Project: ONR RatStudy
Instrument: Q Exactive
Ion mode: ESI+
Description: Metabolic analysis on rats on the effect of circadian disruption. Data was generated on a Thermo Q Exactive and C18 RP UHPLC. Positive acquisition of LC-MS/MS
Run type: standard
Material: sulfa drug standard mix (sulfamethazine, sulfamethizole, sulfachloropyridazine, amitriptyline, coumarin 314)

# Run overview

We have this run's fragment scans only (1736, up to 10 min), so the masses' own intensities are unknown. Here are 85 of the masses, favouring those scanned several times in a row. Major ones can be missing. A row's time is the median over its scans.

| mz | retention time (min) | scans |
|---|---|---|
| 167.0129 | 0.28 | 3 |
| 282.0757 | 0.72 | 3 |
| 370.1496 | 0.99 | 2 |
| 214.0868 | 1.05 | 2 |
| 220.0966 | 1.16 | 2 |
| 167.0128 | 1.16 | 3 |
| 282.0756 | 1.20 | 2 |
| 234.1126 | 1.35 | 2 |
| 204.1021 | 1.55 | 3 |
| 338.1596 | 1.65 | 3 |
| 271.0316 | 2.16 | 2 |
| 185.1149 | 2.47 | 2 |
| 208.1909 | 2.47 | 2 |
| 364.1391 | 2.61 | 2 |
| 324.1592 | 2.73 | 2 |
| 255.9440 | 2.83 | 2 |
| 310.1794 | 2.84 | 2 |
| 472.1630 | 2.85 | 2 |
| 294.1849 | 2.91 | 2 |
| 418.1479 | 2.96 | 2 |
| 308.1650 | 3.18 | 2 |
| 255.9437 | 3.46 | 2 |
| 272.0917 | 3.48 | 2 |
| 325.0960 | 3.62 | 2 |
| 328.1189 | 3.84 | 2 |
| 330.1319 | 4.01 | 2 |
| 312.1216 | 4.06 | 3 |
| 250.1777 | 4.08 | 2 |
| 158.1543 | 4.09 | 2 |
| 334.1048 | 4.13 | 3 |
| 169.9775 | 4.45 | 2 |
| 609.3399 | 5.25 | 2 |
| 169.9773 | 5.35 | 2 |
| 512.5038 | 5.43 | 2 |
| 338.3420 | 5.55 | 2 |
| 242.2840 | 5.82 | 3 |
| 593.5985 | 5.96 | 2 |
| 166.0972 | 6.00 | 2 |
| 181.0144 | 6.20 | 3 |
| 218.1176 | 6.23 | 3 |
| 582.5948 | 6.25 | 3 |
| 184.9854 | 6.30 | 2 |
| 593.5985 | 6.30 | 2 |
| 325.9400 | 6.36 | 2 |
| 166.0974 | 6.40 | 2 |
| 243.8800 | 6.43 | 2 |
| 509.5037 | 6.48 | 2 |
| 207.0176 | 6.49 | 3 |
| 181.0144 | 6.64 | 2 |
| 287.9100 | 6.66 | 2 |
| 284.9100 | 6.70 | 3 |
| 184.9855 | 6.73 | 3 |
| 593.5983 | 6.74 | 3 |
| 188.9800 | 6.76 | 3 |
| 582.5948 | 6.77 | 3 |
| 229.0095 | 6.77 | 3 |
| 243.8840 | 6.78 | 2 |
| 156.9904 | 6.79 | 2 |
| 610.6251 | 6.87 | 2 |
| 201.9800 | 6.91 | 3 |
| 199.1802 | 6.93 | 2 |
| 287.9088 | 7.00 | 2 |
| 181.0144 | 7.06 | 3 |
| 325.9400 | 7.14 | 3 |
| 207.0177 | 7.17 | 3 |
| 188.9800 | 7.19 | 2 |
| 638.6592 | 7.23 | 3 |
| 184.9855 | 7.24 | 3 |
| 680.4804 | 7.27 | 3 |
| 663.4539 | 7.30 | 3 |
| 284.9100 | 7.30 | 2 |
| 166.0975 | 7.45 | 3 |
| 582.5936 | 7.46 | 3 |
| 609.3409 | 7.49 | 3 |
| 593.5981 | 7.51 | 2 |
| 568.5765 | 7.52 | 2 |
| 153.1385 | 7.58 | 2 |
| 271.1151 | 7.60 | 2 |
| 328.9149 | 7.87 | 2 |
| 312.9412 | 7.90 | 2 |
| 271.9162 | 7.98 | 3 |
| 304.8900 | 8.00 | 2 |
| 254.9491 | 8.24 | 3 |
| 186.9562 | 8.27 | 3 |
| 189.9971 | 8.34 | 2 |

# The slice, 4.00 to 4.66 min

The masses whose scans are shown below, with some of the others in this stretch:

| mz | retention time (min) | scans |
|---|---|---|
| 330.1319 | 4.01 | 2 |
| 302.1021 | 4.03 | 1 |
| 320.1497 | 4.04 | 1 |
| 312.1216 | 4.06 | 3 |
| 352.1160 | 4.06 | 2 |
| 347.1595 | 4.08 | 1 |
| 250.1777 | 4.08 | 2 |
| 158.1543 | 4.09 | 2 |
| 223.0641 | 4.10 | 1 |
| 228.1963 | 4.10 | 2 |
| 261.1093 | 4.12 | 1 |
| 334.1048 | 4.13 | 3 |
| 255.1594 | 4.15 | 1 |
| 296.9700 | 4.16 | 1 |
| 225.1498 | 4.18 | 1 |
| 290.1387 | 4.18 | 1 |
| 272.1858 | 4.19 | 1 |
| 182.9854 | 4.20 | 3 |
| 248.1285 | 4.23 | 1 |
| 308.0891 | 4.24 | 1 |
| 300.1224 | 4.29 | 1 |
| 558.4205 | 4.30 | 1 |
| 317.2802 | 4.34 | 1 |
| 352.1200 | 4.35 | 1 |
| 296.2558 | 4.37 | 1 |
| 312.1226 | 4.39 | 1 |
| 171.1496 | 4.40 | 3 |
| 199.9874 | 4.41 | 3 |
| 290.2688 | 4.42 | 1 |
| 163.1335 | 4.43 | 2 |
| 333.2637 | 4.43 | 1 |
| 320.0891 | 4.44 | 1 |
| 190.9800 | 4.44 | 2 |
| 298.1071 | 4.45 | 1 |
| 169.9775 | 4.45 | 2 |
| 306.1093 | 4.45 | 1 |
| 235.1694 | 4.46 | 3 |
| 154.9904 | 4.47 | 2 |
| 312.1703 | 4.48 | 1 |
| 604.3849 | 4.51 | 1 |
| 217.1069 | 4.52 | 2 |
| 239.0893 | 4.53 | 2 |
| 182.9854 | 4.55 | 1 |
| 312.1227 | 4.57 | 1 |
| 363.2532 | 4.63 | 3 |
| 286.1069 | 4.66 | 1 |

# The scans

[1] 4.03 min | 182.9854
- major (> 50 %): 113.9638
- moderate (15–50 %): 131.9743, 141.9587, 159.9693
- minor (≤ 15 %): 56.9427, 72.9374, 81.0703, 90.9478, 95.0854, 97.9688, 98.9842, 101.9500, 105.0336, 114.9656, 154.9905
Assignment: Likely inorganic or metal-containing ion. Confidence 0.80.

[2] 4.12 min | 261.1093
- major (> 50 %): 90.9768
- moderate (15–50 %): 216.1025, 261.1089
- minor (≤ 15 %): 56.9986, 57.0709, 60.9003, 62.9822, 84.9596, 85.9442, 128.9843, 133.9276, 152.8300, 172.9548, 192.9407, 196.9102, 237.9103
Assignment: Best ion formula, uncertain: C13H18NaO4+. This spectrum alone may not be enough to confirm it. Some main peaks are unassigned, so the spectrum may be mixed.

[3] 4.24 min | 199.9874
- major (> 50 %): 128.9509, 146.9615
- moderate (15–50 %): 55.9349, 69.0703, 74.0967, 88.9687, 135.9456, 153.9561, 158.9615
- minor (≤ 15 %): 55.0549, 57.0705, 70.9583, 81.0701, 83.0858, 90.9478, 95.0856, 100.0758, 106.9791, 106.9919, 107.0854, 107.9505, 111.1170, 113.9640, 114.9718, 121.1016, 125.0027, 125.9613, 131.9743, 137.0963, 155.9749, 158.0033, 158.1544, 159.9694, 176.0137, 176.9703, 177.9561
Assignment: Likely inorganic or metal-containing ion. Confidence 0.80.

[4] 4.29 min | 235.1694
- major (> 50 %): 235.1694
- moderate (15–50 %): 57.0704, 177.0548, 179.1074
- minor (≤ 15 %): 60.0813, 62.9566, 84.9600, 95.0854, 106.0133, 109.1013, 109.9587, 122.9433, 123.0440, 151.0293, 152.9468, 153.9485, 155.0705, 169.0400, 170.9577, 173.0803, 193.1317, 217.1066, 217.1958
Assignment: Ion C15H23O2+, likely [M+H]+ of C15H22O2; structure open.

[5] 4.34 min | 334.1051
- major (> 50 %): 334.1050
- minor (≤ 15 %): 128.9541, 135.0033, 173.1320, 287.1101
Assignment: Best ion formula, uncertain: C18H17NNaO4+. This ion alone may not settle the call.

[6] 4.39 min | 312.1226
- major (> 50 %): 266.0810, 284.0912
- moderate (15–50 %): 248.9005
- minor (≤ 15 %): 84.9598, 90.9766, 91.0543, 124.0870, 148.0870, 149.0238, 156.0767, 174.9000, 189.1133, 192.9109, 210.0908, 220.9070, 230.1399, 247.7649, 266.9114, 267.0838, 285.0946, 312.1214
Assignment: Neutral losses: C2H4 to 284.0912, C2H6O to 266.0810.

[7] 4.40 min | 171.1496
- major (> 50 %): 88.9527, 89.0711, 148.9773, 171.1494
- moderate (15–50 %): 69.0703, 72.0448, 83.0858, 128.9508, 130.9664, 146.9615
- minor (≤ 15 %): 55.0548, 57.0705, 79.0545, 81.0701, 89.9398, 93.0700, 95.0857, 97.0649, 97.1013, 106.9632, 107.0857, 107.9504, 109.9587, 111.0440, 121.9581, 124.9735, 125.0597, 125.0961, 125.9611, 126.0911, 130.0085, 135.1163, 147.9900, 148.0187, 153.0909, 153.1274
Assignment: The ion is C9H19N2O+. Some main peaks are unassigned, so the spectrum may be mixed.

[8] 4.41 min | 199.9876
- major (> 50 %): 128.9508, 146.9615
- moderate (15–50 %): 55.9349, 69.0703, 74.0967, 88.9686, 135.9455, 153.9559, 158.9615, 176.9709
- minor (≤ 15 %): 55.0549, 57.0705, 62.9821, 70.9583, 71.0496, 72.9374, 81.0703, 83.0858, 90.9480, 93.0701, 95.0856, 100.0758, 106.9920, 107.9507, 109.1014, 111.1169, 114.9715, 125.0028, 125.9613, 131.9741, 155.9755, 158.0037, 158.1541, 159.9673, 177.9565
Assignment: Likely inorganic or metal-containing ion. Confidence 0.80.

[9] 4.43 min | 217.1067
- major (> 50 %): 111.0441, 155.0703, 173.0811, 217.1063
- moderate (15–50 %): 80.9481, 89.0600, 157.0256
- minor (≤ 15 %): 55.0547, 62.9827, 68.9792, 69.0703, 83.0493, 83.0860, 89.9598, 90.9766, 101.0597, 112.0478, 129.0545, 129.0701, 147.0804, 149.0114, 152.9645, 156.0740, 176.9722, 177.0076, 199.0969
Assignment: Tentatively Lactone G (AA-DEG), O=C1CCCCC(=O)OCCOCCO1 or a related isomer (C10H16O5, [M+H]+). Confidence 0.60.
Peak formulas, by exact mass:
  217.1063: C10H17O5+ precursor
  199.0969: C10H15O4+ loss of H2O
  173.0811: C8H13O4+ loss of C2H4O
  155.0703: C8H11O3+ loss of C2H6O2
  129.0545: C6H9O3+ loss of C4H8O2
  111.0441: C6H7O2+
  101.0597: C5H9O2+
  89.0600: C4H9O2+
  83.0493: C5H7O+
  69.0703: C5H9+
  55.0547: C4H7+
Structure candidates for C10H16O5 [M+H]+, most likely first:
  Lactone G (AA-DEG), O=C1CCCCC(=O)OCCOCCO1 (0.48)
  something else (0.52)

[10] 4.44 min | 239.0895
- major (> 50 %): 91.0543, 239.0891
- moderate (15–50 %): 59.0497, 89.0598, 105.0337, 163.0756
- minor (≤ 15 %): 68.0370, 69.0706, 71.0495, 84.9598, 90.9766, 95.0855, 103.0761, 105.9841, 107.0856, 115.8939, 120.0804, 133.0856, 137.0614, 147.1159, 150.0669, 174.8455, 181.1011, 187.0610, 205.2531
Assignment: [M+Na]+ of C10H16O5; best candidate, uncertain: Lactone G (AA-DEG), O=C1CCCCC(=O)OCCOCCO1. This ion alone may not settle the call. Confidence 0.58.
Peak formulas, by exact mass:
  239.0891: C10H16NaO5+ precursor
  187.0610: C8H11O5+ loss of C2H5Na
  163.0756: C10H11O2+
  133.0856: C6H13O3+
  107.0856: C8H11+
  105.0337: C7H5O+
  95.0855: C7H11+
  91.0543: C7H7+
  89.0598: C4H9O2+
  71.0495: C4H7O+
  69.0706: C5H9+
  59.0497: C3H7O+

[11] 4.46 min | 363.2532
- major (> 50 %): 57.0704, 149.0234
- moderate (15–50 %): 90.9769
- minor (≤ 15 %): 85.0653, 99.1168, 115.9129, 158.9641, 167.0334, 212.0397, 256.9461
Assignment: Tentatively Diheptyl phthalate, CCCCCCCOC(=O)c1ccccc1C(=O)OCCCCCCC or a related isomer (C22H34O4, [M+H]+). Confidence 0.64. Class: Benzene and substituted derivatives.
Peak formulas, by exact mass:
  167.0334: C8H7O4+
  149.0234: C8H5O3+
  99.1168: C7H15+
  57.0704: C4H9+

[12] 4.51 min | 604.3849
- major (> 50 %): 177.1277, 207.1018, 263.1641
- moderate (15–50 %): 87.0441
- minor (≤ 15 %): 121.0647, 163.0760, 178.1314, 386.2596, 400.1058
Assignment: Likely Cc1cc(CCC(=O)OCCOCCOCCOC(=O)CCc2cc(C)c(O)c(C(C)(C)C)c2)cc(C(C)(C)C)c1O (C34H50O8, [M+NH4]+). Confidence 0.85. Class: Benzene and substituted derivatives.
Peak formulas, by exact mass:
  263.1641: C16H23O3+
  207.1018: C12H15O3+
  177.1277: C12H17O+
  163.0760: C10H11O2+
  121.0647: C8H9O+
  87.0441: C4H7O2+
Structure candidates for C34H50O8 [M+NH4]+, most likely first:
  Cc1cc(CCC(=O)OCCOCCOCCOC(=O)CCc2cc(C)c(O)c(C(C)(C)C)c2)cc(C(C)(C)C)c1O (0.85)
  something else (0.15)

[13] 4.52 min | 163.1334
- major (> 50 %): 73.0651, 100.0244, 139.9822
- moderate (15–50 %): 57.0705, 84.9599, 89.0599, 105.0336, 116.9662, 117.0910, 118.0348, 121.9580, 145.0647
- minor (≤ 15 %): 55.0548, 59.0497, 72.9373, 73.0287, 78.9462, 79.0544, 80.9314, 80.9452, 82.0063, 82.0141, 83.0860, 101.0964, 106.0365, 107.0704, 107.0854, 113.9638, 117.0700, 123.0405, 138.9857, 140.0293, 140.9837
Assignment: The ion is C8H19O3+. Some main peaks are unassigned, so the spectrum may be mixed.

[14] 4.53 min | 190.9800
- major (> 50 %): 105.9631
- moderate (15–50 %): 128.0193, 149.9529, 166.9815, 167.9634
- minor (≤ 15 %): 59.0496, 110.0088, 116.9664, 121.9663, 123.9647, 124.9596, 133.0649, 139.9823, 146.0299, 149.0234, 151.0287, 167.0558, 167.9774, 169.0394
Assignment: Likely inorganic or metal-containing ion. Confidence 0.80.

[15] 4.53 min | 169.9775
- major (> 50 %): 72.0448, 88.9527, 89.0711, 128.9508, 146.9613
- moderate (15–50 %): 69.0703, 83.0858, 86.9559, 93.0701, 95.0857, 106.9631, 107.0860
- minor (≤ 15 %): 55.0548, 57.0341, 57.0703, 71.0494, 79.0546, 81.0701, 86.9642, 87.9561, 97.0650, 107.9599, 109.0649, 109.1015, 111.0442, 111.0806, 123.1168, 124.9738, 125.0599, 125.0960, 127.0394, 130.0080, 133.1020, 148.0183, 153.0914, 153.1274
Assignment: Not annotated.

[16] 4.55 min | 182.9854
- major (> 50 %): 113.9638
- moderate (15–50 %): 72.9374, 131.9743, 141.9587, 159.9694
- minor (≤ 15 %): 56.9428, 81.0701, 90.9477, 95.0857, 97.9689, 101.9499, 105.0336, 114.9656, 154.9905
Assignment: Likely inorganic or metal-containing ion. Confidence 0.80.

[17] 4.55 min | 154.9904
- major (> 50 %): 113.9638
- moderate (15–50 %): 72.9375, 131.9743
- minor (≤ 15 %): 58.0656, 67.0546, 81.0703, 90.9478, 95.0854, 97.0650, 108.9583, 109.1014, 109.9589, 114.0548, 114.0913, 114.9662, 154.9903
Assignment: Likely inorganic or metal-containing ion. Confidence 0.80.

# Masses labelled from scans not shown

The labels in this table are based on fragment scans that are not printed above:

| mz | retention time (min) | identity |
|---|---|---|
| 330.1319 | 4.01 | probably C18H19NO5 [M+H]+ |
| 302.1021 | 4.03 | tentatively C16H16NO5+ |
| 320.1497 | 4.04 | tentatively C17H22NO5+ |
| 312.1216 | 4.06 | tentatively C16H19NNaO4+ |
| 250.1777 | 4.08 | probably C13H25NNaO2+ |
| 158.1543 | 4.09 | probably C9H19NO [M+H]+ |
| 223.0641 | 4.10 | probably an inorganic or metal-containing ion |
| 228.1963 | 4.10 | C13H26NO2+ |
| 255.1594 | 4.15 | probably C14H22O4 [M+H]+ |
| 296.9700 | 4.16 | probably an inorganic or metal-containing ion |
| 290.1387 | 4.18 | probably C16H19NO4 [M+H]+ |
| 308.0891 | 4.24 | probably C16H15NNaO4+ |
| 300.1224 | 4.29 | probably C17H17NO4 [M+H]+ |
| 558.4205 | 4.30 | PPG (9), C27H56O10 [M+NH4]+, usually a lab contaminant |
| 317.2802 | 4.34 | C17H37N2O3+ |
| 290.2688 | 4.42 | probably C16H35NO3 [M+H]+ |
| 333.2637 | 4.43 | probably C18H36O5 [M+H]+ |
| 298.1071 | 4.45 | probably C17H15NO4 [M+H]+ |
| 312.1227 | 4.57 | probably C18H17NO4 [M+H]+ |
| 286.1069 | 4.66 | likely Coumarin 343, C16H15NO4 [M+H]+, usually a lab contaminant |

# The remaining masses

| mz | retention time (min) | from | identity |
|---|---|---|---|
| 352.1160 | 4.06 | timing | probably [M+Na]+ of the molecule that gives 330.1319 (C18H19NO5) |
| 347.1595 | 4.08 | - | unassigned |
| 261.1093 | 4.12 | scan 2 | tentatively C13H18NaO4+ (the spectrum may be mixed) |
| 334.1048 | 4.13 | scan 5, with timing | tentatively C18H17NNaO4+, though it may just be [M+2Na-H]+ of the molecule that gives 290.1387 (C16H19NO4) |
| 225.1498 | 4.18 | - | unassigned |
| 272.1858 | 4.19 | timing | probably [M+NH4]+ of the molecule that gives 255.1594 (C14H22O4) |
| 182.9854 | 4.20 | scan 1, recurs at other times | probably an inorganic or metal-containing ion (perhaps background, or a peak's tail) |
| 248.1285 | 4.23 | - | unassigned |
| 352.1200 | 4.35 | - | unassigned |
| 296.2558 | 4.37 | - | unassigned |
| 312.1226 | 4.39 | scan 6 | unassigned |
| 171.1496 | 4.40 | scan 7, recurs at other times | probably C9H19N2O+ (the spectrum may be mixed) (perhaps background, or a peak's tail) |
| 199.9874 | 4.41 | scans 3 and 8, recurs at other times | probably an inorganic or metal-containing ion (perhaps background, or a peak's tail) |
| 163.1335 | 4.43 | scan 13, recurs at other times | probably C8H19O3+ (the spectrum may be mixed) (perhaps background, or a peak's tail) |
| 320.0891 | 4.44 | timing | probably [M+Na]+ of the molecule that gives 298.1071 (C17H15NO4) |
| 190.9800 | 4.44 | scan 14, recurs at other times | probably an inorganic or metal-containing ion (perhaps background, or a peak's tail) |
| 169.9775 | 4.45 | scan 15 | unassigned |
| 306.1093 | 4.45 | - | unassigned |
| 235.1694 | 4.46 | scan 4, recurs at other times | probably C15H22O2 [M+H]+ (perhaps background, or a peak's tail) |
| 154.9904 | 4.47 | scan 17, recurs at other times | probably an inorganic or metal-containing ion (perhaps background, or a peak's tail) |
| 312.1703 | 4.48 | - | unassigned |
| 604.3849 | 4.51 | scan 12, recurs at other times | likely Cc1cc(CCC(=O)OCCOCCOCCOC(=O)CCc2cc(C)c(O)c(C(C)(C)C)c2)cc(C(C)(C)C)c1O, C34H50O8 [M+NH4]+, usually a lab contaminant (perhaps background, or a peak's tail) |
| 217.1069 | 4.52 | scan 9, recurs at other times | tentatively Lactone G (AA-DEG) or an isomer, C10H16O5 [M+H]+, usually a lab contaminant (perhaps background, or a peak's tail) |
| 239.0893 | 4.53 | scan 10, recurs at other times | tentatively Lactone G (AA-DEG), C10H16O5 [M+Na]+, usually a lab contaminant (perhaps background, or a peak's tail) |
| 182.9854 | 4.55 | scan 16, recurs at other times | probably an inorganic or metal-containing ion (perhaps background, or a peak's tail) |
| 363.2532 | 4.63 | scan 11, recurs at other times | tentatively Diheptyl phthalate or an isomer, C22H34O4 [M+H]+, usually a lab contaminant (perhaps background, or a peak's tail) |

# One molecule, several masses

- At 4.01 min, 2 masses probably come from one molecule, C18H19NO5: 330.1319 [M+H]+ and 352.1160 [M+Na]+.
- At 4.15 min, 2 masses probably come from one molecule, C14H22O4: 255.1594 [M+H]+ and 272.1858 [M+NH4]+.
- At 4.45 min, 2 masses probably come from one molecule, C17H15NO4: 298.1071 [M+H]+ and 320.0891 [M+Na]+.